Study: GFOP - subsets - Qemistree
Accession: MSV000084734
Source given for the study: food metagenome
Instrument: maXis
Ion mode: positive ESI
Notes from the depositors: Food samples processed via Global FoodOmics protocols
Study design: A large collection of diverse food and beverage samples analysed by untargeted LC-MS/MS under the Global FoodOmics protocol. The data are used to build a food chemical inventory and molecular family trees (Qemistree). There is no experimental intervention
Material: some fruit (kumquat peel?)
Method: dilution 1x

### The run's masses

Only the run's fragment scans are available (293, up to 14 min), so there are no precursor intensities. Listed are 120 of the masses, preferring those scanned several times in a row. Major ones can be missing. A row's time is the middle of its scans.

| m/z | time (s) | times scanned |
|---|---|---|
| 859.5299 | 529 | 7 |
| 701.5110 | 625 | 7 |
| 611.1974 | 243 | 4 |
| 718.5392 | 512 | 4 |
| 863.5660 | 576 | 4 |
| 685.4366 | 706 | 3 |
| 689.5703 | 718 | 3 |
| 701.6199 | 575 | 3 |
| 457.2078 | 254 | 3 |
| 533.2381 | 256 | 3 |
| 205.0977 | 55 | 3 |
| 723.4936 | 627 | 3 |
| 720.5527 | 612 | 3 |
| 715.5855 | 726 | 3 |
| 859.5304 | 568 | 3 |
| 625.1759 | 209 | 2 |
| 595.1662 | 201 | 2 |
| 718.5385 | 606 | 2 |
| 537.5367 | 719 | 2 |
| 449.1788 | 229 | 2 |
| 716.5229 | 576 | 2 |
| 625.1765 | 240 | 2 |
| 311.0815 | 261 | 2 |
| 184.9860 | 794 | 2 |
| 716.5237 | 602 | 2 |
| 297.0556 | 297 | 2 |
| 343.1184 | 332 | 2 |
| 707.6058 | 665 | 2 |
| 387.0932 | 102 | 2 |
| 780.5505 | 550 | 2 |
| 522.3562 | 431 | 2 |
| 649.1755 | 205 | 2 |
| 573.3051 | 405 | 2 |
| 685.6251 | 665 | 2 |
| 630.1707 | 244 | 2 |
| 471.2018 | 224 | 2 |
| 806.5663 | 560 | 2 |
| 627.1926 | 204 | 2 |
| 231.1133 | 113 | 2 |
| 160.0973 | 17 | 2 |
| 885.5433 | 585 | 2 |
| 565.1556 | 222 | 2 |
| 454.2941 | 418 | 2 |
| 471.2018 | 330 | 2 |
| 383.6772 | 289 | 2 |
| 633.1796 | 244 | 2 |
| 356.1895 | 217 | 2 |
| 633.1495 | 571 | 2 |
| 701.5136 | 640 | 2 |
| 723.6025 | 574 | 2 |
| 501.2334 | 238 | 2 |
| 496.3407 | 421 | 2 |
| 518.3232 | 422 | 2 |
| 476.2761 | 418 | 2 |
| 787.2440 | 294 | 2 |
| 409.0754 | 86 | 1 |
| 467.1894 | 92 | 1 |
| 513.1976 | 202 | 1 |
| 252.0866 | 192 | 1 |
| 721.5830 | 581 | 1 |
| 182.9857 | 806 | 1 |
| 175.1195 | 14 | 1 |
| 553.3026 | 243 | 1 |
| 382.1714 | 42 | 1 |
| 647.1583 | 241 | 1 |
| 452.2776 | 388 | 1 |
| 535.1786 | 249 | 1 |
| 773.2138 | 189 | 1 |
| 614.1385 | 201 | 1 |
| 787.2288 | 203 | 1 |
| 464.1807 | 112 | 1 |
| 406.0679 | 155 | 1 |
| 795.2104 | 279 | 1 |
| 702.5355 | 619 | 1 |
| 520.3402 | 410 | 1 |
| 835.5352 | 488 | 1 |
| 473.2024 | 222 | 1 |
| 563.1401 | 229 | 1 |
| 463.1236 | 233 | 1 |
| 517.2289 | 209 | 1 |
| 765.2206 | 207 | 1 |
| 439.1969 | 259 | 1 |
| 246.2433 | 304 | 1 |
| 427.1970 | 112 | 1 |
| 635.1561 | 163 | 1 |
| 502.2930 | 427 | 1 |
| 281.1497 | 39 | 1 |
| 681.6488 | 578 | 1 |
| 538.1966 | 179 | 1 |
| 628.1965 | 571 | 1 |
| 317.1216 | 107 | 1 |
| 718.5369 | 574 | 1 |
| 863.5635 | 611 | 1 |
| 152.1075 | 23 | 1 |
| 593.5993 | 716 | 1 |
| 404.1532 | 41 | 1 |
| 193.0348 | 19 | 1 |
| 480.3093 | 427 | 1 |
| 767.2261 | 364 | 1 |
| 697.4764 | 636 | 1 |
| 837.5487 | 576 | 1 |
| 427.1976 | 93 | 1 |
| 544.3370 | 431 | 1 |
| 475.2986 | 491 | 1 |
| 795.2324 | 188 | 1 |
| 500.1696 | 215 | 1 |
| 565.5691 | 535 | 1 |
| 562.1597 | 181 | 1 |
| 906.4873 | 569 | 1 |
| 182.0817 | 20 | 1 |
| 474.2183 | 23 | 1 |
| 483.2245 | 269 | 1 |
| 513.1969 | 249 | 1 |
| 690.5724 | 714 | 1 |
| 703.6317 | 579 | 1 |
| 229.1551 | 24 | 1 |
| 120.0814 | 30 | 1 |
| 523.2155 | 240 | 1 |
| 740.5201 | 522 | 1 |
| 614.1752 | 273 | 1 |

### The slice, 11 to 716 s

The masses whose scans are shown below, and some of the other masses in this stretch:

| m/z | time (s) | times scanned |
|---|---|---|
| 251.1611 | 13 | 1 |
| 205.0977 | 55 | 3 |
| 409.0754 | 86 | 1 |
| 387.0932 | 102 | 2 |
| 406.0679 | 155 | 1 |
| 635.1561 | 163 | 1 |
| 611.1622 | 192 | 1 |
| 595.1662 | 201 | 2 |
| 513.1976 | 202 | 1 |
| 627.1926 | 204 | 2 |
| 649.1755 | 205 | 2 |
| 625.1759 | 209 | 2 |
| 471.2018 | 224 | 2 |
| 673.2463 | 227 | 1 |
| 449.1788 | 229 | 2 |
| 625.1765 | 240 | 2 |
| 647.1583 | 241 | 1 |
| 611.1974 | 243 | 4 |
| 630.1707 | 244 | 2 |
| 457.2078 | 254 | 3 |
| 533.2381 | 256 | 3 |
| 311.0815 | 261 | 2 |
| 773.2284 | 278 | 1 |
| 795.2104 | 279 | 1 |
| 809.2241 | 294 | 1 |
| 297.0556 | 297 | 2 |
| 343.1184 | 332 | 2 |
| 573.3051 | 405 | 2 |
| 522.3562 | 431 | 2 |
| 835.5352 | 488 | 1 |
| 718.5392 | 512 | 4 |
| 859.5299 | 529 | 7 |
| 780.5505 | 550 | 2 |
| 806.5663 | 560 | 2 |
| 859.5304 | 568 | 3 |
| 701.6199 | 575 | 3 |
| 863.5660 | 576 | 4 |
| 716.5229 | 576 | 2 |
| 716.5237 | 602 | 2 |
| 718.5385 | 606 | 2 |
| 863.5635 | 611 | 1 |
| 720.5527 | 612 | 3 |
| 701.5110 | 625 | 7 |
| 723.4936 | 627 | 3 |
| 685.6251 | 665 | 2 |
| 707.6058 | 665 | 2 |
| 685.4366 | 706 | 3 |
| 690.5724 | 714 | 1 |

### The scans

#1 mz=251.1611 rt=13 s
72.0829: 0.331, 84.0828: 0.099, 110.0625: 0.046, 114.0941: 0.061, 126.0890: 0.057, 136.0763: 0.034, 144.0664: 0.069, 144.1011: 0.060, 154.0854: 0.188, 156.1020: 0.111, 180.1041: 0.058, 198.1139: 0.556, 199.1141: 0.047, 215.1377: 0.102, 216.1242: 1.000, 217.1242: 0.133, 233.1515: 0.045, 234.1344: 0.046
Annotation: C10H23N2O5+; most likely C10H22N2O5 as [M+H]+. No structure assigned. This scan alone may not settle the call.
Peaks:
  156.1020: C8H14NO2+
  198.1139: C10H16NO3+ (loss of 2 H2O + NH3)
  216.1242: C10H18NO4+ (loss of H2O + NH3)
  233.1515: C10H21N2O4+ (loss of H2O)
  234.1344: C10H20NO5+ (loss of NH3)

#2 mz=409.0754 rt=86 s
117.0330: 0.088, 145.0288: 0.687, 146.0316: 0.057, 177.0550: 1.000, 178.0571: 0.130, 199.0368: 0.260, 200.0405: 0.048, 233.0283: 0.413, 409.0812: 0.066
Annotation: [M+Na]+ of C16H18O11; best candidate, uncertain: O-Feruloylgalactaric acid, COc1cc(C=CC(=O)OC(C(=O)O)C(O)C(O)C(O)C(=O)O)ccc1O.
Structure candidates for C16H18O11 [M+Na]+, most likely first:
  O-Feruloylgalactaric acid, COc1cc(C=CC(=O)OC(C(=O)O)C(O)C(O)C(O)C(=O)O)ccc1O 68%
  none of these 32%
Peaks:
  117.0330: C8H5O+
  145.0288: C9H5O2+
  177.0550: C10H9O3+
  199.0368: C10H8NaO3+
  233.0283: C6H10NaO8+

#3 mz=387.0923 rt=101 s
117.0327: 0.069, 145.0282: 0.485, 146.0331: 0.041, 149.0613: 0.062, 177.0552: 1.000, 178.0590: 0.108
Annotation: [M+H]+ of C16H18O11; best candidate, uncertain: O-Feruloylgalactaric acid, COc1cc(C=CC(=O)OC(C(=O)O)C(O)C(O)C(O)C(=O)O)ccc1O.
Structure candidates for C16H18O11 [M+H]+, most likely first:
  O-Feruloylgalactaric acid, COc1cc(C=CC(=O)OC(C(=O)O)C(O)C(O)C(O)C(=O)O)ccc1O 50%
  none of these 50%
Peaks:
  145.0282: C9H5O2+
  149.0613: C9H9O2+
  177.0552: C10H9O3+

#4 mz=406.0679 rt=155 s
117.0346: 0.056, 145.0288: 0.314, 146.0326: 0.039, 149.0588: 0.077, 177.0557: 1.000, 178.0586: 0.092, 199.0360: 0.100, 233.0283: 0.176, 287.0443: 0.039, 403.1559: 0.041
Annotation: Tentative formulas, best first: C20H12N3O7+, score 0.32.

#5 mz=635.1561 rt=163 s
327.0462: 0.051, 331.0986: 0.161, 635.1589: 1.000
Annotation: C27H32NaO16+; most likely C27H32O16 as [M+Na]+. No structure assigned. Class: Flavonoids. This ion alone may not settle the call.
Peaks:
  331.0986: C21H15O4+
  635.1589: C27H32NaO16+ precursor

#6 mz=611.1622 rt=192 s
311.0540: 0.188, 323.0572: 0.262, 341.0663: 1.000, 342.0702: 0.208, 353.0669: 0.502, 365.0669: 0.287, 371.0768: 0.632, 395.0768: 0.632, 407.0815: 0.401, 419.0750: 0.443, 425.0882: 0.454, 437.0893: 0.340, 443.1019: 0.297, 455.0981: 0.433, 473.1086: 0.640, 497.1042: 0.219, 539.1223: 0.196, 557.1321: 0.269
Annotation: Ion formula C27H31O16+; adduct and structure open.
Peaks:
  323.0572: C18H11O6+
  341.0663: C18H13O7+
  353.0669: C19H13O7+
  371.0768: C19H15O8+
  407.0815: C15H19O13+
  473.1086: C23H21O11+
  539.1223: C27H23O12+
  557.1321: C27H25O13+ (loss of 3 H2O)

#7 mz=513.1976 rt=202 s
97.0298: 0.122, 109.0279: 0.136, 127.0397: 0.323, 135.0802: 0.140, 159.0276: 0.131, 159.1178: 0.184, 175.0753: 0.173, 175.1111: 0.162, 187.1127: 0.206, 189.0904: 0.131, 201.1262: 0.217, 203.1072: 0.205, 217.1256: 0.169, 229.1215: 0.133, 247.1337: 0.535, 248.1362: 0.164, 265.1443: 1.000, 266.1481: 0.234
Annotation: C24H33O12+; most likely C24H32O12 as [M+H]+. No structure assigned.
Peaks:
  109.0279: C6H5O2+
  127.0397: C6H7O3+
  135.0802: C9H11O+
  159.1178: C12H15+
  175.0753: C11H11O2+
  187.1127: C13H15O+
  203.1072: C13H15O2+
  247.1337: C15H19O3+
  265.1443: C15H21O4+

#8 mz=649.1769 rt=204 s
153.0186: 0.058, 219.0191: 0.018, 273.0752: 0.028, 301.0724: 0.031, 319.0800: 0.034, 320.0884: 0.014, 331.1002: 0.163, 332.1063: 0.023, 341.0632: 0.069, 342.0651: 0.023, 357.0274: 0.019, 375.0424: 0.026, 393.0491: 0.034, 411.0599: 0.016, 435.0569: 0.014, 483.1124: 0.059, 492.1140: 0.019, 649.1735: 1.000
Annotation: C28H34NaO16+; most likely C28H34O16 as [M+Na]+. No structure assigned. This scan alone may not settle the call.
Peaks:
  153.0186: C7H5O4+
  273.0752: C13H14NaO5+
  301.0724: C16H13O6+
  319.0800: C14H16NaO7+
  331.1002: C12H20NaO9+
  341.0632: C16H14NaO7+
  375.0424: C10H15O15+
  483.1124: C19H24NaO13+
  492.1140: C19H24O15+•
  649.1735: C28H34NaO16+ precursor

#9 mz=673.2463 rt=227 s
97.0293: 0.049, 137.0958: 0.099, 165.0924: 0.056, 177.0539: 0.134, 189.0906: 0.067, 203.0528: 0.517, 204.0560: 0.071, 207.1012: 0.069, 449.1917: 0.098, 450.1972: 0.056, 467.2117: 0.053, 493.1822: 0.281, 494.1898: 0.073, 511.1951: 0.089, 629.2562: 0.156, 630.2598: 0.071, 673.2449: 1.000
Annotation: Tentatively CC1(C)OC2CC(=O)OCC23C1CC(=O)C1(C)C3CCC(C)(C(OC2OC(CO)C(O)C(O)C2O)c2ccoc2)C12OC2C(=O)O or a related isomer (C32H42O14, [M+Na]+).
Peaks:
  97.0293: C5H5O2+
  137.0958: C9H13O+
  165.0924: C10H13O2+
  177.0539: C8H10NaO3+
  203.0528: C6H12NaO6+
  511.1951: C26H32NaO9+
  629.2562: C31H42NaO12+ (loss of CO2)
  673.2449: C32H42NaO14+ precursor

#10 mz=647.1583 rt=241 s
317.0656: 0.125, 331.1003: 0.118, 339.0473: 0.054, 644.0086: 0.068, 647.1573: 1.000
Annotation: C28H32NaO16+; most likely C28H32O16 as [M+Na]+. No structure assigned. Class: Flavonoids.
Structure candidates for C28H32O16 [M+Na]+, most likely first:
  3'-Methoxy-3,5,4'-trihydroxyflavone-7-neohesperidoside, COc1cc(-c2oc3cc(OC4OC(CO)C(O)C(O)C4OC4OC(C)C(O)C(O)C4O)cc(O)c3c(=O)c2O)ccc1O 23%
  COc1cc(-c2oc3cc(OC4OC(COC5OC(C)C(O)C(O)C5O)C(O)C(O)C4O)cc(O)c3c(=O)c2O)ccc1O 16%
  COc1c(-c2ccc(O)c(O)c2)oc2cc(OC3OC(COC4OC(C)C(O)C(O)C4O)C(O)C(O)C3O)cc(O)c2c1=O 8%
  COc1ccc(-c2oc3cc(OC4OC(COC5OC(C)C(O)C(O)C5O)C(O)C(O)C4O)cc(O)c3c(=O)c2O)cc1O 8%
  COc1ccc(-c2oc3cc(OC4OC(CO)C(O)C(O)C4OC4OC(C)C(O)C(O)C4O)cc(O)c3c(=O)c2O)cc1O 8%
  none of these 37%
Peaks:
  331.1003: C12H20NaO9+
  647.1573: C28H32NaO16+ precursor

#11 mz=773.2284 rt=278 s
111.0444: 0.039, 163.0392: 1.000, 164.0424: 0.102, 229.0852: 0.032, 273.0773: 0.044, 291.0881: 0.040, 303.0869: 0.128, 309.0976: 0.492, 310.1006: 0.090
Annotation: Tentatively COc1ccc(C2CC(=O)c3c(O)cc(OC4OC(COC5OC(C)C(O)C(O)C5O)C(O)C(OC(=O)C=Cc5ccc(O)c(O)c5)C4O)cc3O2)cc1O or a related isomer (C37H40O18, [M+H]+).
Peaks:
  163.0392: C9H7O3+
  273.0773: C15H13O5+
  291.0881: C15H15O6+
  303.0869: C16H15O6+
  309.0976: C15H17O7+

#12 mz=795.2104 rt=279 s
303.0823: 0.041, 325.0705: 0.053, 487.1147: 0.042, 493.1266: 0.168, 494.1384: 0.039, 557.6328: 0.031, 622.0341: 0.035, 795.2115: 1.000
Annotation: Appears at about the same time as scan 11, and the two masses fit one molecule, C37H40O18, as [M+H]+ there and [M+Na]+ here. Tentatively COc1ccc(C2CC(=O)c3c(O)cc(OC4OC(COC5OC(C)C(O)C(O)C5O)C(O)C(OC(=O)C=Cc5ccc(O)c(O)c5)C4O)cc3O2)cc1O or a related isomer (C37H40O18, [M+Na]+). This ion alone may not settle the call.
Peaks:
  493.1266: C28H22NaO7+
  795.2115: C37H40NaO18+ precursor

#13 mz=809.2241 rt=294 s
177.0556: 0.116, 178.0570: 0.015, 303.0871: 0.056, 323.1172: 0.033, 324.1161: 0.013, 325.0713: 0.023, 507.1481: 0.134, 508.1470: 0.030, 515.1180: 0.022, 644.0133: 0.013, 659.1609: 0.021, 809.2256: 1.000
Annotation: C38H42NaO18+; most likely C38H42O18 as [M+Na]+. No structure assigned. This ion alone may not settle the call.
Peaks:
  177.0556: C10H9O3+
  303.0871: C16H15O6+
  507.1481: C22H28NaO12+
  508.1470: C20H28O15+•
  809.2256: C38H42NaO18+ precursor

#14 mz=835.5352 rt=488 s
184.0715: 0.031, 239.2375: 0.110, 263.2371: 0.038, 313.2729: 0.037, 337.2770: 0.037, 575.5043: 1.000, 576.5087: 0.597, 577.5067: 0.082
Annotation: Probably PI 34:2, C43H79O13P, as [M+H]+. This ion alone may not settle the call.
Peaks:
  239.2375: C16H31O+
  575.5043: C37H67O4+

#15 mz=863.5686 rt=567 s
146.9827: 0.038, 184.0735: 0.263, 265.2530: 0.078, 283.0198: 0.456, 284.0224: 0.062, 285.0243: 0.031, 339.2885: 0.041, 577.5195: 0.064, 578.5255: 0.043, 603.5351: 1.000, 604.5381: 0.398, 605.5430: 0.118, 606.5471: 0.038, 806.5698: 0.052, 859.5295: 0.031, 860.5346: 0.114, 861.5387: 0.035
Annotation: C45H84O13P+; most likely C45H83O13P as [M+H]+. No structure assigned.
Peaks:
  265.2530: C18H33O+
  577.5195: C37H69O4+
  603.5351: C39H71O4+

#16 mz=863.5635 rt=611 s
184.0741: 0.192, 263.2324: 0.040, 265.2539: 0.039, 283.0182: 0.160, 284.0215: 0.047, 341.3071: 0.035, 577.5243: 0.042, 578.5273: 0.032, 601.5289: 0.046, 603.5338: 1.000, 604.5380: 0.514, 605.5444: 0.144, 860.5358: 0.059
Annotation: C45H84O13P+; most likely C45H83O13P as [M+H]+. No structure assigned.
Peaks:
  577.5243: C37H69O4+
  603.5338: C39H71O4+

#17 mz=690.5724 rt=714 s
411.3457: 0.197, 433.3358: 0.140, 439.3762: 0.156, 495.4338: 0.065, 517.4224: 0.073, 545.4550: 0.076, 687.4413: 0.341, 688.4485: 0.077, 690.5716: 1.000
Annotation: Best ion formula, uncertain: C41H78NaO6+. The selected precursor is its M+1 isotope peak.

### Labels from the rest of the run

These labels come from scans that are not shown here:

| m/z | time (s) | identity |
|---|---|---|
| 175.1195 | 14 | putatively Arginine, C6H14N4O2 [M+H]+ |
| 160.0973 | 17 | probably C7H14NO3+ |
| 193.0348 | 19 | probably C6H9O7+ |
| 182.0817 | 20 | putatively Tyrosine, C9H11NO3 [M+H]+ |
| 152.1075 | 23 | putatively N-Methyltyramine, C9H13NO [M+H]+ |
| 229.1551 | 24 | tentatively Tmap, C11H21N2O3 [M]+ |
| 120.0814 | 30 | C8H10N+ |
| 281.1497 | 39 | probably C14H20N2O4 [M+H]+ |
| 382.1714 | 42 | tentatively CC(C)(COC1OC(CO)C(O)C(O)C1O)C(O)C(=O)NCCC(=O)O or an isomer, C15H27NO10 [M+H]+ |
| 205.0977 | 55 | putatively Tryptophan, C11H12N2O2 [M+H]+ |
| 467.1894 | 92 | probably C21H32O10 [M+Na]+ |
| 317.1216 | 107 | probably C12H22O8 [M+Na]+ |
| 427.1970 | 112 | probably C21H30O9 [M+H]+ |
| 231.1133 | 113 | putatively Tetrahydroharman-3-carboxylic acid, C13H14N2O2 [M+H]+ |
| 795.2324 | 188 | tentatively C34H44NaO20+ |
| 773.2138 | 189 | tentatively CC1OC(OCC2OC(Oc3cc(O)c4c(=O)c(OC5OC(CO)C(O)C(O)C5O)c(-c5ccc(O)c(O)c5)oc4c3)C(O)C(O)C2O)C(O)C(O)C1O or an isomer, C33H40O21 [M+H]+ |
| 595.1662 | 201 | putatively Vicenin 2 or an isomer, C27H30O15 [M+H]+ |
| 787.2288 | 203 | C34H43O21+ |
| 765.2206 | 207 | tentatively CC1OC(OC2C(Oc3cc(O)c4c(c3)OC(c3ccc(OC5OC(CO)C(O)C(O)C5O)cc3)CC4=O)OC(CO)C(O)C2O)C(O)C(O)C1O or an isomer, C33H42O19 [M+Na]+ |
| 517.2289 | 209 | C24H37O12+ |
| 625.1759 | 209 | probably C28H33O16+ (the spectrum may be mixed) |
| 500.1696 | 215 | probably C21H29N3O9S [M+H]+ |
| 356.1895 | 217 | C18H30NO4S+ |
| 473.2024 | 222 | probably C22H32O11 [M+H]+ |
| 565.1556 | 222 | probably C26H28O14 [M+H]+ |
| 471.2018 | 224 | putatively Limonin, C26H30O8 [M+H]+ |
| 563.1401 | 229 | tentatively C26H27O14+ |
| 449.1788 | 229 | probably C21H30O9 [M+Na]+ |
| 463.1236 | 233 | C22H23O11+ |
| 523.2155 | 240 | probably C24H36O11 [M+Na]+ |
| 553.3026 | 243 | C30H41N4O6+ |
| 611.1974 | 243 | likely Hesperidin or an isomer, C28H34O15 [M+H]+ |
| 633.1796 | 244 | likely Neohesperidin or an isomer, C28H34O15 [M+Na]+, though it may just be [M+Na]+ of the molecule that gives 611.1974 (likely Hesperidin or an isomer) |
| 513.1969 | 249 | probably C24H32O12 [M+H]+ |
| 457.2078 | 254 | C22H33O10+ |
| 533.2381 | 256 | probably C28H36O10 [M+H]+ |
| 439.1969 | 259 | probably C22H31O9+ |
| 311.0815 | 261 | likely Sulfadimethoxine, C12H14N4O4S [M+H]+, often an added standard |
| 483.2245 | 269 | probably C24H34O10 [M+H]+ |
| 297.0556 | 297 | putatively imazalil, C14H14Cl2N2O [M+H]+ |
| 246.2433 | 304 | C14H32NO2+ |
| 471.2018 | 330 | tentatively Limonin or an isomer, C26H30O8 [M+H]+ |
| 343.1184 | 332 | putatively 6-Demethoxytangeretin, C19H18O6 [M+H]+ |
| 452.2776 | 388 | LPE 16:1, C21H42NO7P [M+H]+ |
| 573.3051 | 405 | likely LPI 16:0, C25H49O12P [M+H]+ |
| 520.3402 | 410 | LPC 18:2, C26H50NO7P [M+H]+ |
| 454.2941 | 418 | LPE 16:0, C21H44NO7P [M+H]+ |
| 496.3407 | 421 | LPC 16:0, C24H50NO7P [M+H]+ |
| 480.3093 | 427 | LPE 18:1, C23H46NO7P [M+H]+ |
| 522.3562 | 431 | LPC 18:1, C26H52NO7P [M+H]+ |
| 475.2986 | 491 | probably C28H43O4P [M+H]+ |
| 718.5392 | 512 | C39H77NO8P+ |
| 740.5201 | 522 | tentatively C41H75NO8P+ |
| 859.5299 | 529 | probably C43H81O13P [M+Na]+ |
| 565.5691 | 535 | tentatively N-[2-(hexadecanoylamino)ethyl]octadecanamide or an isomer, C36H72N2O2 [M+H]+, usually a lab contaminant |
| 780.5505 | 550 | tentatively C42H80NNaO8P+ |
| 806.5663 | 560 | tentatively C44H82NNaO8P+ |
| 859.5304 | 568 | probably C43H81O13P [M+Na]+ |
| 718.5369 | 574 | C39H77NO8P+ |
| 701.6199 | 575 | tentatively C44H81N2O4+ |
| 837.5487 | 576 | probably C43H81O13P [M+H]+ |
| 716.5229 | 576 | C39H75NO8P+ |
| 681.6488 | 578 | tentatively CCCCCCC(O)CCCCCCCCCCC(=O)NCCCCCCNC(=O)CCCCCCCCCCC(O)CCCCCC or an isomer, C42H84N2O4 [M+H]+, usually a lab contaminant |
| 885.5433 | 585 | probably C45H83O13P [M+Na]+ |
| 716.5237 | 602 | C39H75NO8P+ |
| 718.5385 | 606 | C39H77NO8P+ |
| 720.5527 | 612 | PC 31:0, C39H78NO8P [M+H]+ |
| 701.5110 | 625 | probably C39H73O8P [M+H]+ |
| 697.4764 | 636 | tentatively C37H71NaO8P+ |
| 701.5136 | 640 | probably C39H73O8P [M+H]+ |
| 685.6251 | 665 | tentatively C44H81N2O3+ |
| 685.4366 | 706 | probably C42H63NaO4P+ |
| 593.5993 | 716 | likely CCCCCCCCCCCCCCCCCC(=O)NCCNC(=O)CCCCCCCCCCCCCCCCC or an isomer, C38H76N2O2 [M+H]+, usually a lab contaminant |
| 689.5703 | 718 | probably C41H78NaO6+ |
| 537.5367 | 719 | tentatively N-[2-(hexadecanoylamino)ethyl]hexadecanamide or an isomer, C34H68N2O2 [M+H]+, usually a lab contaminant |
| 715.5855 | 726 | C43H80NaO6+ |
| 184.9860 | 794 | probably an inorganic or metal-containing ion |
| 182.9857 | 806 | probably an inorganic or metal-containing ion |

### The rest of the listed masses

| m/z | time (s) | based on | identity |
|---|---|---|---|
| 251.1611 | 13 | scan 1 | probably C10H22N2O5 [M+H]+ |
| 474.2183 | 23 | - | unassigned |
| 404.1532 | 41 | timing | probably [M+Na]+ of the molecule that gives 382.1714 (C15H27NO10) |
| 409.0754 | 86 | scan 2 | tentatively O-Feruloylgalactaric acid, C16H18O11 [M+Na]+ |
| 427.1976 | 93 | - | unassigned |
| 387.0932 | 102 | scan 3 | tentatively O-Feruloylgalactaric acid, C16H18O11 [M+H]+ |
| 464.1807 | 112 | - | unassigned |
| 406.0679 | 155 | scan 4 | unassigned |
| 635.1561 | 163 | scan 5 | probably C27H32O16 [M+Na]+ |
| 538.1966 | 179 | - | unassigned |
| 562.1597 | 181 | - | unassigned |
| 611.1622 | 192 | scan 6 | C27H31O16+ |
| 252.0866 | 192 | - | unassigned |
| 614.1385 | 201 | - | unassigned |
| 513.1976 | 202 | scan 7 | probably C24H32O12 [M+H]+ |
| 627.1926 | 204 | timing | probably [M+H]+ of the molecule that gives 649.1755 (C28H34O16) |
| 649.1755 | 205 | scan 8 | probably C28H34O16 [M+Na]+ |
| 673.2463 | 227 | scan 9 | tentatively CC1(C)OC2CC(=O)OCC23C1CC(=O)C1(C)C3CCC(C)(C(OC2OC(CO)C(O)C(O)C2O)c2ccoc2)C12OC2C(=O)O or an isomer, C32H42O14 [M+Na]+ |
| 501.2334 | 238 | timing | probably [M+H]+ of the molecule that gives 523.2155 (C24H36O11) |
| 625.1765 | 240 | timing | probably [M+H]+ of the molecule that gives 647.1583 (C28H32O16) |
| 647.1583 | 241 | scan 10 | probably C28H32O16 [M+Na]+ |
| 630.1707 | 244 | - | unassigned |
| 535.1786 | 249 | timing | probably [M+Na]+ of the molecule that gives 513.1969 (C24H32O12) |
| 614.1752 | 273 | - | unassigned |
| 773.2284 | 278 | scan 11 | tentatively COc1ccc(C2CC(=O)c3c(O)cc(OC4OC(COC5OC(C)C(O)C(O)C5O)C(O)C(OC(=O)C=Cc5ccc(O)c(O)c5)C4O)cc3O2)cc1O or an isomer, C37H40O18 [M+H]+ |
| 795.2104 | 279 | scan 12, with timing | probably [M+Na]+ of the molecule that gives 773.2284 (C37H40O18) |
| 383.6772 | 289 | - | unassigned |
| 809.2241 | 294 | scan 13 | probably C38H42O18 [M+Na]+ |
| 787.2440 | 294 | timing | probably [M+H]+ of the molecule that gives 809.2241 (C38H42O18) |
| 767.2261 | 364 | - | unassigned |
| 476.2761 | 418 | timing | probably [M+Na]+ of the molecule that gives 454.2941 (LPE 16:0) |
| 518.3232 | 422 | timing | probably [M+Na]+ of the molecule that gives 496.3407 (LPC 16:0) |
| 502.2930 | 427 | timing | probably [M+Na]+ of the molecule that gives 480.3093 (LPE 18:1) |
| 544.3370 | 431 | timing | probably [M+Na]+ of the molecule that gives 522.3562 (LPC 18:1) |
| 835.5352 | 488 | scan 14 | likely PI 34:2, C43H79O13P [M+H]+ |
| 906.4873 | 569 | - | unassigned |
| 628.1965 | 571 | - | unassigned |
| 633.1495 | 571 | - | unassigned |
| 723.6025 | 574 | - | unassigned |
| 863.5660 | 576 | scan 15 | probably C45H83O13P [M+H]+ |
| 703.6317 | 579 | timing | probably [M+Na]+ of the molecule that gives 681.6488 (C42H84N2O4), usually a lab contaminant |
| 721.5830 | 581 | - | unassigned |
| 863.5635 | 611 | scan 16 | probably C45H83O13P [M+H]+ |
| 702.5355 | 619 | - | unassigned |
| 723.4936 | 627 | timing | probably [M+Na]+ of the molecule that gives 701.5110 (C39H73O8P) |
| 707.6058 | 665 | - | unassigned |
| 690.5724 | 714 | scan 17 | perhaps an isotope peak of C41H78NaO6+ |

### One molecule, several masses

- At 42 s, 2 masses probably come from one molecule, tentatively CC(C)(COC1OC(CO)C(O)C(O)C1O)C(O)C(=O)NCCC(=O)O or an isomer (C15H27NO10): 382.1714 [M+H]+ and 404.1532 [M+Na]+.
- At 205 s, 2 masses probably come from one molecule, C28H34O16: 649.1755 [M+Na]+ and 627.1926 [M+H]+.
- At 240 s, 2 masses probably come from one molecule, C24H36O11: 523.2155 [M+Na]+ and 501.2334 [M+H]+.
- At 241 s, 2 masses probably come from one molecule, C28H32O16: 647.1583 [M+Na]+ and 625.1765 [M+H]+.
- At 249 s, 2 masses probably come from one molecule, C24H32O12: 513.1969 [M+H]+ and 535.1786 [M+Na]+.
- At 278 s, 2 masses probably come from one molecule, tentatively COc1ccc(C2CC(=O)c3c(O)cc(OC4OC(COC5OC(C)C(O)C(O)C5O)C(O)C(OC(=O)C=Cc5ccc(O)c(O)c5)C4O)cc3O2)cc1O or an isomer (C37H40O18): 773.2284 [M+H]+ and 795.2104 [M+Na]+.
- At 294 s, 2 masses probably come from one molecule, C38H42O18: 809.2241 [M+Na]+ and 787.2440 [M+H]+.
- At 418 s, 2 masses probably come from one molecule, LPE 16:0 (C21H44NO7P): 454.2941 [M+H]+ and 476.2761 [M+Na]+.
- At 421 s, 2 masses probably come from one molecule, LPC 16:0 (C24H50NO7P): 496.3407 [M+H]+ and 518.3232 [M+Na]+.
- At 427 s, 2 masses probably come from one molecule, LPE 18:1 (C23H46NO7P): 480.3093 [M+H]+ and 502.2930 [M+Na]+.
- At 431 s, 2 masses probably come from one molecule, LPC 18:1 (C26H52NO7P): 522.3562 [M+H]+ and 544.3370 [M+Na]+.
- At 578 s, 2 masses probably come from one molecule, tentatively CCCCCCC(O)CCCCCCCCCCC(=O)NCCCCCCNC(=O)CCCCCCCCCCC(O)CCCCCC or an isomer (C42H84N2O4), usually a lab contaminant: 681.6488 [M+H]+ and 703.6317 [M+Na]+.
- At 625 s, 2 masses probably come from one molecule, C39H73O8P: 701.5110 [M+H]+ and 723.4936 [M+Na]+.